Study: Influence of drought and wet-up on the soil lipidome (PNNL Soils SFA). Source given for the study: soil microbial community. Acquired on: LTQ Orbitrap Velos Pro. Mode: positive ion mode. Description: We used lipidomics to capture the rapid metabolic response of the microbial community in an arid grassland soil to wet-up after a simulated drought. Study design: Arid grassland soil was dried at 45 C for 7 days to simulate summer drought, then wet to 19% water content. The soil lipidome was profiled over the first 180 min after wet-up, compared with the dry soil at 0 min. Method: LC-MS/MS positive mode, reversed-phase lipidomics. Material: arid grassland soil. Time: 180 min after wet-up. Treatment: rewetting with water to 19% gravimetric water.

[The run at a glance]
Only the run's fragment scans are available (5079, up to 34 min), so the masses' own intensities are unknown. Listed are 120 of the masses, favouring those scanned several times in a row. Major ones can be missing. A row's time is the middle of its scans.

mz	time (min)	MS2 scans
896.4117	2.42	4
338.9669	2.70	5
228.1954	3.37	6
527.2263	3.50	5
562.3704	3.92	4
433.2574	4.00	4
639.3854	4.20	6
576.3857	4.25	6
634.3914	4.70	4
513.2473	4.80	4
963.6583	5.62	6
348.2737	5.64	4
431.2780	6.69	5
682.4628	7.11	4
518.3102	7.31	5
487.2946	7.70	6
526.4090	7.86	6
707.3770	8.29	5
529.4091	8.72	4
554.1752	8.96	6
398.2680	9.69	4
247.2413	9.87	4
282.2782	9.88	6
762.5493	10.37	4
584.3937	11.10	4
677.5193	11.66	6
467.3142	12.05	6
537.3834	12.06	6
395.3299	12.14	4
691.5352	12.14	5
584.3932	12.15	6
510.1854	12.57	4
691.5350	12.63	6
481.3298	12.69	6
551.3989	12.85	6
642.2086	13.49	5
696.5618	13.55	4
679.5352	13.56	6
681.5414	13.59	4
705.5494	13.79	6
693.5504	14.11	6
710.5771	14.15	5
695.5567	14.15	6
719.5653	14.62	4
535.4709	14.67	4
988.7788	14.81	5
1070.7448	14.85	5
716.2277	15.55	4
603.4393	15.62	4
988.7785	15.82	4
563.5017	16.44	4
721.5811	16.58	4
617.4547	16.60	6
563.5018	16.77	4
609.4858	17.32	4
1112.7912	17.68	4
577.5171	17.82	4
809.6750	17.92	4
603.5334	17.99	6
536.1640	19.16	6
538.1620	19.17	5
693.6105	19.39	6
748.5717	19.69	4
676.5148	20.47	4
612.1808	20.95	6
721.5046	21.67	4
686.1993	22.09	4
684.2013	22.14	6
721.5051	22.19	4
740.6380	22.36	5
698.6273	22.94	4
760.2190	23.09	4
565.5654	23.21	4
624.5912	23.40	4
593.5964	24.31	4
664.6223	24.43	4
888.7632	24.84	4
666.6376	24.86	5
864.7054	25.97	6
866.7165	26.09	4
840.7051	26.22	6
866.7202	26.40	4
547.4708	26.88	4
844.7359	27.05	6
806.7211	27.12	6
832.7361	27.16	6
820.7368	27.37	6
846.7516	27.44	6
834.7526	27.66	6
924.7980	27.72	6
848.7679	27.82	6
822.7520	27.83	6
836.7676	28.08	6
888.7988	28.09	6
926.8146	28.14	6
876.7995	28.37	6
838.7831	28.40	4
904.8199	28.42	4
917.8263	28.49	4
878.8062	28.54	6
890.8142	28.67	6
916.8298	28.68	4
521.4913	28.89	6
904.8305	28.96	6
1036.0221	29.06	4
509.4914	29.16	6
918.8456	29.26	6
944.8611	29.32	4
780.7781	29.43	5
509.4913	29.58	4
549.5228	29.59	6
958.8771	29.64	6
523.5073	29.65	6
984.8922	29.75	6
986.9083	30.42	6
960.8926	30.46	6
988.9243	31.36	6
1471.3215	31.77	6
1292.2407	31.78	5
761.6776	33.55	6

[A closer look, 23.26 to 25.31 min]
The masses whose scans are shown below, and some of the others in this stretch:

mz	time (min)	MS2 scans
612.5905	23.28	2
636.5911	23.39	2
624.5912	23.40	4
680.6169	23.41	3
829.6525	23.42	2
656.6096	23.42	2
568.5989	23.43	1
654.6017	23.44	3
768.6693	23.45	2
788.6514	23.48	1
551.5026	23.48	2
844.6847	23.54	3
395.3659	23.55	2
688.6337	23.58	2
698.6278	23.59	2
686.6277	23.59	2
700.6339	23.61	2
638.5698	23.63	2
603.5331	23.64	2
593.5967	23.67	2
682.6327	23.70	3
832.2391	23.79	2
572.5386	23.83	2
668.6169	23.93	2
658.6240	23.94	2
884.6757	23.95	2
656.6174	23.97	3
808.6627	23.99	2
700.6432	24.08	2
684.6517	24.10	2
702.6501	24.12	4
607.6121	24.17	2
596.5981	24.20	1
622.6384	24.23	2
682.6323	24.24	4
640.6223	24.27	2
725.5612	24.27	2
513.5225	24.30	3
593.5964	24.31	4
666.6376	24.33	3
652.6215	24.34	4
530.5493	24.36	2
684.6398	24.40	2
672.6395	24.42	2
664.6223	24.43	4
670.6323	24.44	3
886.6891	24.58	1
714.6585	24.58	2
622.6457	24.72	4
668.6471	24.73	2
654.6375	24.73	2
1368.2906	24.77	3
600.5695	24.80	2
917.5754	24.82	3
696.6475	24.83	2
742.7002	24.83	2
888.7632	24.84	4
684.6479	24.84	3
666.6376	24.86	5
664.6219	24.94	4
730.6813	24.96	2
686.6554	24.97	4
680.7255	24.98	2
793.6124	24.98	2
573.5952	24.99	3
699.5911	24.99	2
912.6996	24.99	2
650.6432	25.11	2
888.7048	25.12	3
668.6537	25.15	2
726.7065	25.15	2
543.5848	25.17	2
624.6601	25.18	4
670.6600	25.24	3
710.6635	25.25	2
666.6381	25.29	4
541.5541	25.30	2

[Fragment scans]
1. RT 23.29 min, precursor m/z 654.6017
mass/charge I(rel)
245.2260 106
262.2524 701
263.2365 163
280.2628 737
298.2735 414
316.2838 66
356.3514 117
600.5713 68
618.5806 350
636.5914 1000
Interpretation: Ion C40H80NO5+, likely [M+H]+ of C40H79NO5; structure open. Likely class: Sphingolipids.
Peaks: 636.5914 = C40H78NO4+ (H2O lost); 618.5806 = C40H76NO3+ (2 H2O lost); 600.5713 = C40H74NO2+ (3 H2O lost); 356.3514 = C22H46NO2+; 316.2838 = C18H38NO3+; 298.2735 = C18H36NO2+; 280.2628 = C18H34NO+; 263.2365 = C18H31O+; 262.2524 = C18H32N+; 245.2260 = C18H29+

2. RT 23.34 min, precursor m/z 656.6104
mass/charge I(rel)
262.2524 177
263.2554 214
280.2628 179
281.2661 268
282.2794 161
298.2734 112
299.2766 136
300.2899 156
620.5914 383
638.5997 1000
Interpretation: Losses from the precursor: H2O to 638.5997, 2 H2O to 620.5914. No formula scored well. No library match.

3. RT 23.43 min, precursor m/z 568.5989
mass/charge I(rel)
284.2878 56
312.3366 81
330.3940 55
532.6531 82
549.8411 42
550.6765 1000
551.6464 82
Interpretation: Likely inorganic or metal-containing ion.

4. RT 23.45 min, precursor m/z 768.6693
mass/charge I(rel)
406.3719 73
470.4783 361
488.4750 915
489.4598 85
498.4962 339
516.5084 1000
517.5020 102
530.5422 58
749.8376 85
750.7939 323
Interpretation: The ion is C46H90NO7+. A better scan would help confirm this.

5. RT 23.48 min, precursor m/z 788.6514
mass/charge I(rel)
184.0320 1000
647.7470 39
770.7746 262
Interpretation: Ion formula probably C45H91NO7P+. A better scan would help confirm this.

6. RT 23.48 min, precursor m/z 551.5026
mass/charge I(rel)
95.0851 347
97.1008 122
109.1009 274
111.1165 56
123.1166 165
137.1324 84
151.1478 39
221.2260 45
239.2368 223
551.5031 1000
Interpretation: The ion is C35H67O4+. Likely class: Glycerolipids.
Peaks: 551.5031 = C35H67O4+ (precursor); 239.2368 = C16H31O+; 221.2260 = C16H29+; 151.1478 = C11H19+; 137.1324 = C10H17+; 123.1166 = C9H15+; 111.1165 = C8H15+; 109.1009 = C8H13+; 97.1008 = C7H13+; 95.0851 = C7H11+

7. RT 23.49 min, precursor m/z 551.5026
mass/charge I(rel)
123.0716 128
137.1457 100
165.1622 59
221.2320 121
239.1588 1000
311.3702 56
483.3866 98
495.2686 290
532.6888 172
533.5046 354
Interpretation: The ion is C35H67O4+. A better scan would help confirm this.

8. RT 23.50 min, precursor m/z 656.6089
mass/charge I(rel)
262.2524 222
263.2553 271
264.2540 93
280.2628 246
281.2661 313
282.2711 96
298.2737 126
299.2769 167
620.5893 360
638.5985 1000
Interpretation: Ion formula probably C40H80NO5+. The selected precursor is its M+2 isotope peak.

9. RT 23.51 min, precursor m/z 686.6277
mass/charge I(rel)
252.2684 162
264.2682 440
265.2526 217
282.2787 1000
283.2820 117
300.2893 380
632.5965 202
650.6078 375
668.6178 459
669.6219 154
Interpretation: A weak lead: Cer 41:0;O5, C41H83NO6, [M+H]+.
Peaks: 668.6178 = C41H82NO5+ (H2O lost); 650.6078 = C41H80NO4+ (2 H2O lost); 632.5965 = C41H78NO3+ (3 H2O lost); 300.2893 = C18H38NO2+; 282.2787 = C18H36NO+; 265.2526 = C18H33O+; 264.2682 = C18H34N+; 252.2684 = C17H34N+

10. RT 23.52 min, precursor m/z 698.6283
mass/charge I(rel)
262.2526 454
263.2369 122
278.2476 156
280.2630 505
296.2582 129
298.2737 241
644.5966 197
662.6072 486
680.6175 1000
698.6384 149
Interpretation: Ion C42H84NO6+, likely [M+H]+ of C42H83NO6; structure open. Likely class: Sphingolipids.
Peaks: 680.6175 = C42H82NO5+ (H2O lost); 662.6072 = C42H80NO4+ (2 H2O lost); 644.5966 = C42H78NO3+ (3 H2O lost); 298.2737 = C18H36NO2+; 296.2582 = C18H34NO2+; 280.2630 = C18H34NO+; 278.2476 = C18H32NO+; 263.2369 = C18H31O+; 262.2526 = C18H32N+

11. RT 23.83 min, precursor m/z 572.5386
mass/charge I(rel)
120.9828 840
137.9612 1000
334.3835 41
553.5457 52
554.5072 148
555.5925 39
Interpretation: Likely inorganic or metal-containing ion.

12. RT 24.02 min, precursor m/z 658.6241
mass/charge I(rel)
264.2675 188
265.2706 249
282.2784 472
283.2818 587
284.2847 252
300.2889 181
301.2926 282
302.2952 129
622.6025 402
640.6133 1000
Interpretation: Ion formula probably C40H82NO5+. The selected precursor is its M+2 isotope peak.

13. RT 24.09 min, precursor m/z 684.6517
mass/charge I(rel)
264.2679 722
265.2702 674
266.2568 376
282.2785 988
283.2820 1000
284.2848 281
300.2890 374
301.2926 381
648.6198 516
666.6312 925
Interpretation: Ion formula probably C42H86NO5+.

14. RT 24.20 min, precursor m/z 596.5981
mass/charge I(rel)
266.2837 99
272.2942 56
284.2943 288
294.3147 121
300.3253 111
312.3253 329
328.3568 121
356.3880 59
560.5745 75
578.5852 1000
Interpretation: Lipid Cer 38:0;O2 (C38H77NO3, [M+H]+), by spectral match. Compound class: ceramide.
Peaks: 578.5852 = C38H76NO2+ (H2O lost); 560.5745 = C38H74NO+ (2 H2O lost); 312.3253 = C20H42NO+; 294.3147 = C20H40N+; 284.2943 = C18H38NO+; 266.2837 = C18H36N+

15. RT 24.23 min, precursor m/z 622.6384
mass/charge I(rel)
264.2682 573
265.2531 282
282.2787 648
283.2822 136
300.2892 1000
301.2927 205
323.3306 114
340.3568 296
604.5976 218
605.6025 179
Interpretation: No formula scored well. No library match.

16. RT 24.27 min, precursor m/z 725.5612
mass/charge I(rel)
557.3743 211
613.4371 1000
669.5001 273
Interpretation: Losses from the precursor: C4H8 to 669.5001. Formula candidates: C36H77N4O10+ 0.08. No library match.

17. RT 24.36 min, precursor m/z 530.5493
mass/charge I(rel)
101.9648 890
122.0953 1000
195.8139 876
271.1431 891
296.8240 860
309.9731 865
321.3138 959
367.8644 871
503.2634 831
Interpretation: Ion formula probably C33H72NO3+. This ion alone may not settle the call.

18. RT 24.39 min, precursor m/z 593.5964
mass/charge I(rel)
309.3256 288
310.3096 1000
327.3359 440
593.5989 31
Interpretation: [M+H]+ of C38H76N2O2; probably CCCCCCCCCCCCCCCCCC(=O)NCCNC(=O)CCCCCCCCCCCCCCCCC or a near isomer. Likely class: Fatty Acyls.
Peaks: 593.5989 = C38H77N2O2+ (precursor); 327.3359 = C20H43N2O+; 310.3096 = C20H40NO+; 309.3256 = C20H41N2+

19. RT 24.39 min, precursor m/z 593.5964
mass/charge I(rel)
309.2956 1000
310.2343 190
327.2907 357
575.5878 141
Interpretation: The ion is C38H77N2O2+. A better scan would help confirm this. Some main peaks are unassigned, so the spectrum may be mixed.

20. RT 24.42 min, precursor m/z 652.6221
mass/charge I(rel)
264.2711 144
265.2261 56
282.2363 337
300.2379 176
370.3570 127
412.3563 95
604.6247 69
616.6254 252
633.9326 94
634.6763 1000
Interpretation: The ion is C41H82NO4+. A better scan would help confirm this.

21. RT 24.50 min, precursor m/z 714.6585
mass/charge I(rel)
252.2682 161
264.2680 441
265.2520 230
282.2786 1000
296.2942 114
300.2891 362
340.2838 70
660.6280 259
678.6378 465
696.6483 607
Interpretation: A weak lead: Cer 43:0;O5, C43H87NO6, [M+H]+.
Peaks: 696.6483 = C43H86NO5+ (H2O lost); 678.6378 = C43H84NO4+ (2 H2O lost); 660.6280 = C43H82NO3+ (3 H2O lost); 340.2838 = C20H38NO3+; 300.2891 = C18H38NO2+; 296.2942 = C19H38NO+; 282.2786 = C18H36NO+; 265.2520 = C18H33O+; 264.2680 = C18H34N+; 252.2682 = C17H34N+

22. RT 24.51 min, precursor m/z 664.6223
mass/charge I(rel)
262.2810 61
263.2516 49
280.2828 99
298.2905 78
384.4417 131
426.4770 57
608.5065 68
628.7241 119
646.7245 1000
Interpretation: The ion is C42H82NO4+. A better scan would help confirm this. Some main peaks are unassigned, so the spectrum may be mixed.

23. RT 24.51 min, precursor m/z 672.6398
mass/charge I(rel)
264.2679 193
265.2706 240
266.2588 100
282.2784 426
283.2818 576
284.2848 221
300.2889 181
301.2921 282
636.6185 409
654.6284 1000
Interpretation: Ion formula probably C41H84NO5+. The selected precursor is its M+2 isotope peak.

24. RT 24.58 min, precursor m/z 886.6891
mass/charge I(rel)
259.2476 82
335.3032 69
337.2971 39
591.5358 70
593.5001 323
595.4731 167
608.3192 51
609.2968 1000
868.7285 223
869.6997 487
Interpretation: The ion is C57H92NO6+. A better scan would help confirm this. Some main peaks are unassigned, so the spectrum may be mixed.

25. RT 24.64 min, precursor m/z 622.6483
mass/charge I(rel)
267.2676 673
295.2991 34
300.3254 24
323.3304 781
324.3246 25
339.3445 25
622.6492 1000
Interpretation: Ion formula probably C41H84NO2+.
Peaks: 622.6492 = C41H84NO2+ (precursor); 323.3304 = C22H43O+; 295.2991 = C20H39O+; 267.2676 = C18H35O+

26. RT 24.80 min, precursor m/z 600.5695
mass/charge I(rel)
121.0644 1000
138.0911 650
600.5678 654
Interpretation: Tentatively N-[2-(4-hydroxyphenyl)ethyl]dotriacontanamide, CCCCCCCCCCCCCCCCCCCCCCCCCCCCCCCC(=O)NCCc1ccc(O)cc1 or a related isomer (C40H73NO2, [M+H]+). Likely class: Phenols.
Peaks: 600.5678 = C40H74NO2+ (precursor); 138.0911 = C8H12NO+; 121.0644 = C8H9O+

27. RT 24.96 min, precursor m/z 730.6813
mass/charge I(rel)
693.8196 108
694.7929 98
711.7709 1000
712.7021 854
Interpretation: Ion formula probably C44H90NO6+. The selected precursor is its M+2 isotope peak.

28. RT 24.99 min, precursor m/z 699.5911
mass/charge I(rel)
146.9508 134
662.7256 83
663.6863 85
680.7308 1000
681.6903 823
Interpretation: The ion is C45H79O5+. A better scan would help confirm this. Some main peaks are unassigned, so the spectrum may be mixed.

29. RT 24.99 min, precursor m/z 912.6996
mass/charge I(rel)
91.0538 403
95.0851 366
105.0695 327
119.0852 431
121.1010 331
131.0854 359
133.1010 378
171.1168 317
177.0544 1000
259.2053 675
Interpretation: By mass alone: 171.1168 C13H15+, 133.1010 C10H13+, 131.0854 C10H11+, 121.1010 C9H13+, 119.0852 C9H11+, 105.0695 C8H9+, 95.0851 C7H11+, 91.0538 C7H7+. No formula scored well. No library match.

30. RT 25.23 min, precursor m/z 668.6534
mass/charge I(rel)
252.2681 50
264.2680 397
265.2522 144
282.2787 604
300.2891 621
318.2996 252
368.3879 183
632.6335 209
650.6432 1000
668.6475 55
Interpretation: Probably Cer 42:0;O3, C42H85NO4, as [M+H]+.
Peaks: 668.6475 = C42H86NO4+ (precursor); 650.6432 = C42H84NO3+ (H2O lost); 632.6335 = C42H82NO2+ (2 H2O lost); 368.3879 = C24H50NO+; 318.2996 = C18H40NO3+; 300.2891 = C18H38NO2+; 282.2787 = C18H36NO+; 265.2522 = C18H33O+; 264.2680 = C18H34N+; 252.2681 = C17H34N+

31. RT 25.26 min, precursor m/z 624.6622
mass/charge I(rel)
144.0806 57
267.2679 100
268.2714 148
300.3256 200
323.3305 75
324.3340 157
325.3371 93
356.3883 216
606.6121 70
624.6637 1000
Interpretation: Ion formula probably C41H86NO2+. A better scan would help confirm this.
Peaks: 624.6637 = C41H86NO2+ (precursor); 356.3883 = C23H50NO+; 323.3305 = C22H43O+; 300.3256 = C19H42NO+; 267.2679 = C18H35O+

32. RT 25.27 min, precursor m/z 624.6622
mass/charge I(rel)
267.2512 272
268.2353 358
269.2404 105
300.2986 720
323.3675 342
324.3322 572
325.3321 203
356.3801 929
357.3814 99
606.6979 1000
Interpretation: Ion formula probably C41H86NO2+. A better scan would help confirm this. Some main peaks are unassigned, so the spectrum may be mixed.

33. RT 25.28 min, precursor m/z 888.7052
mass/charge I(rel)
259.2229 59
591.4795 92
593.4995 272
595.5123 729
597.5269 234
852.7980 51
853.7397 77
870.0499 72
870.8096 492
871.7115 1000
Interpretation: Ion formula probably C57H94NO6+.

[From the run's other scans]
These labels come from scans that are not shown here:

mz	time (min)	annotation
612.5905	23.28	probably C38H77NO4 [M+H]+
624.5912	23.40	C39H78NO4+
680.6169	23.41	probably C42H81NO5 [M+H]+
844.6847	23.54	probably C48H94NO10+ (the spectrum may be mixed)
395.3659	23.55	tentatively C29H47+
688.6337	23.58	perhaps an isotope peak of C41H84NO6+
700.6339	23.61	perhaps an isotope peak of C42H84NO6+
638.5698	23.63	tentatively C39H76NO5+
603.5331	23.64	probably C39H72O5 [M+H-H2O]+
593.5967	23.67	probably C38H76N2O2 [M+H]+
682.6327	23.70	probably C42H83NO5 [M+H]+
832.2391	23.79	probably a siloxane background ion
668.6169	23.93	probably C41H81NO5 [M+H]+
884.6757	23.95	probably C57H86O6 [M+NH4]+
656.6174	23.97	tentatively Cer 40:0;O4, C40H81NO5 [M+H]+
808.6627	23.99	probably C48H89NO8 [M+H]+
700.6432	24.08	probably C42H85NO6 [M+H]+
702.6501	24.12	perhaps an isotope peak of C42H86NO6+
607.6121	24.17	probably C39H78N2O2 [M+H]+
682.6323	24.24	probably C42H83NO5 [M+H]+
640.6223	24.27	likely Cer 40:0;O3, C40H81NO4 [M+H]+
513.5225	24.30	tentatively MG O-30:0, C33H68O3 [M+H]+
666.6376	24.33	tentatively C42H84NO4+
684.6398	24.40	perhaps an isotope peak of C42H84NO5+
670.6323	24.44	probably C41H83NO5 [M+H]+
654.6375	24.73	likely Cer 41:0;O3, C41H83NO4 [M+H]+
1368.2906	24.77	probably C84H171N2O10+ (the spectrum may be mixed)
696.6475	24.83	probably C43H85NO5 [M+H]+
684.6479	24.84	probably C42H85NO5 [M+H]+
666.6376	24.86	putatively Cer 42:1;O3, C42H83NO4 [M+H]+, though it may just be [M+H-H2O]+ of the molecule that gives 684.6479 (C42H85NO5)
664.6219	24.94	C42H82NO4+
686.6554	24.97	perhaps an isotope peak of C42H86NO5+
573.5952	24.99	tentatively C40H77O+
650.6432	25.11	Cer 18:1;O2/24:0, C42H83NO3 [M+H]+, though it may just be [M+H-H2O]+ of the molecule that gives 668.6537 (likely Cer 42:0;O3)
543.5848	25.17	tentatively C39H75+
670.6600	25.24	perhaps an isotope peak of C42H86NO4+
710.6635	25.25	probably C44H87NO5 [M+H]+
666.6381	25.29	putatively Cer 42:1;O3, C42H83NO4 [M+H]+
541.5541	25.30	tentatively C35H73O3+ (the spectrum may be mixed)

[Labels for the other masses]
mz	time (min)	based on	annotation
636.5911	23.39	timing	probably [M+H-H2O]+ of the molecule that gives 654.6017 (C40H79NO5)
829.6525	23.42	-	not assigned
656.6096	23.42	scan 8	perhaps an isotope peak of C40H80NO5+
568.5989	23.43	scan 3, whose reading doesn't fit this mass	not assigned
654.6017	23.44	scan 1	probably C40H79NO5 [M+H]+
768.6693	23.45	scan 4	probably C46H90NO7+
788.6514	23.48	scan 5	tentatively C45H91NO7P+
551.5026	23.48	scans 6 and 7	C35H67O4+
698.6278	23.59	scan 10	probably C42H83NO6 [M+H]+
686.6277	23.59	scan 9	tentatively Cer 41:0;O5, C41H83NO6 [M+H]+
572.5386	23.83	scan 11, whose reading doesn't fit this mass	not assigned
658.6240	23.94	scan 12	perhaps an isotope peak of C40H82NO5+
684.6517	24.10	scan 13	tentatively C42H86NO5+
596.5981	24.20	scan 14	putatively Cer 38:0;O2, C38H77NO3 [M+H]+
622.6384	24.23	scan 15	not assigned
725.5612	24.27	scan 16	not assigned
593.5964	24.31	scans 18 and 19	likely CCCCCCCCCCCCCCCCCC(=O)NCCNC(=O)CCCCCCCCCCCCCCCCC or an isomer, C38H76N2O2 [M+H]+, usually a lab contaminant
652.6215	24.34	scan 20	probably C41H82NO4+
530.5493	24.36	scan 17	tentatively C33H72NO3+
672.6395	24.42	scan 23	perhaps an isotope peak of C41H84NO5+
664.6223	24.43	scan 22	probably C42H82NO4+ (the spectrum may be mixed)
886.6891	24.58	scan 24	probably C57H92NO6+ (the spectrum may be mixed)
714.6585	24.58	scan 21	tentatively Cer 43:0;O5, C43H87NO6 [M+H]+
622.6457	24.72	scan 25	tentatively C41H84NO2+
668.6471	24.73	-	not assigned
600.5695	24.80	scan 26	tentatively N-[2-(4-hydroxyphenyl)ethyl]dotriacontanamide or an isomer, C40H73NO2 [M+H]+
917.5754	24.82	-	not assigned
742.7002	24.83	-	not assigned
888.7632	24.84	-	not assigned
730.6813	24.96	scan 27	perhaps an isotope peak of C44H90NO6+
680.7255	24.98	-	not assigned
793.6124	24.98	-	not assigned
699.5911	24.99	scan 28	probably C45H79O5+ (the spectrum may be mixed)
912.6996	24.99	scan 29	not assigned
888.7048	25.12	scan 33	tentatively C57H94NO6+
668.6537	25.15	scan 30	likely Cer 42:0;O3, C42H85NO4 [M+H]+
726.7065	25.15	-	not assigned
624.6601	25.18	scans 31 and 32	tentatively C41H86NO2+

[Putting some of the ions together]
- At 23.44 min, 2 masses probably come from one molecule, C40H79NO5: 654.6017 [M+H]+ and 636.5911 [M+H-H2O]+.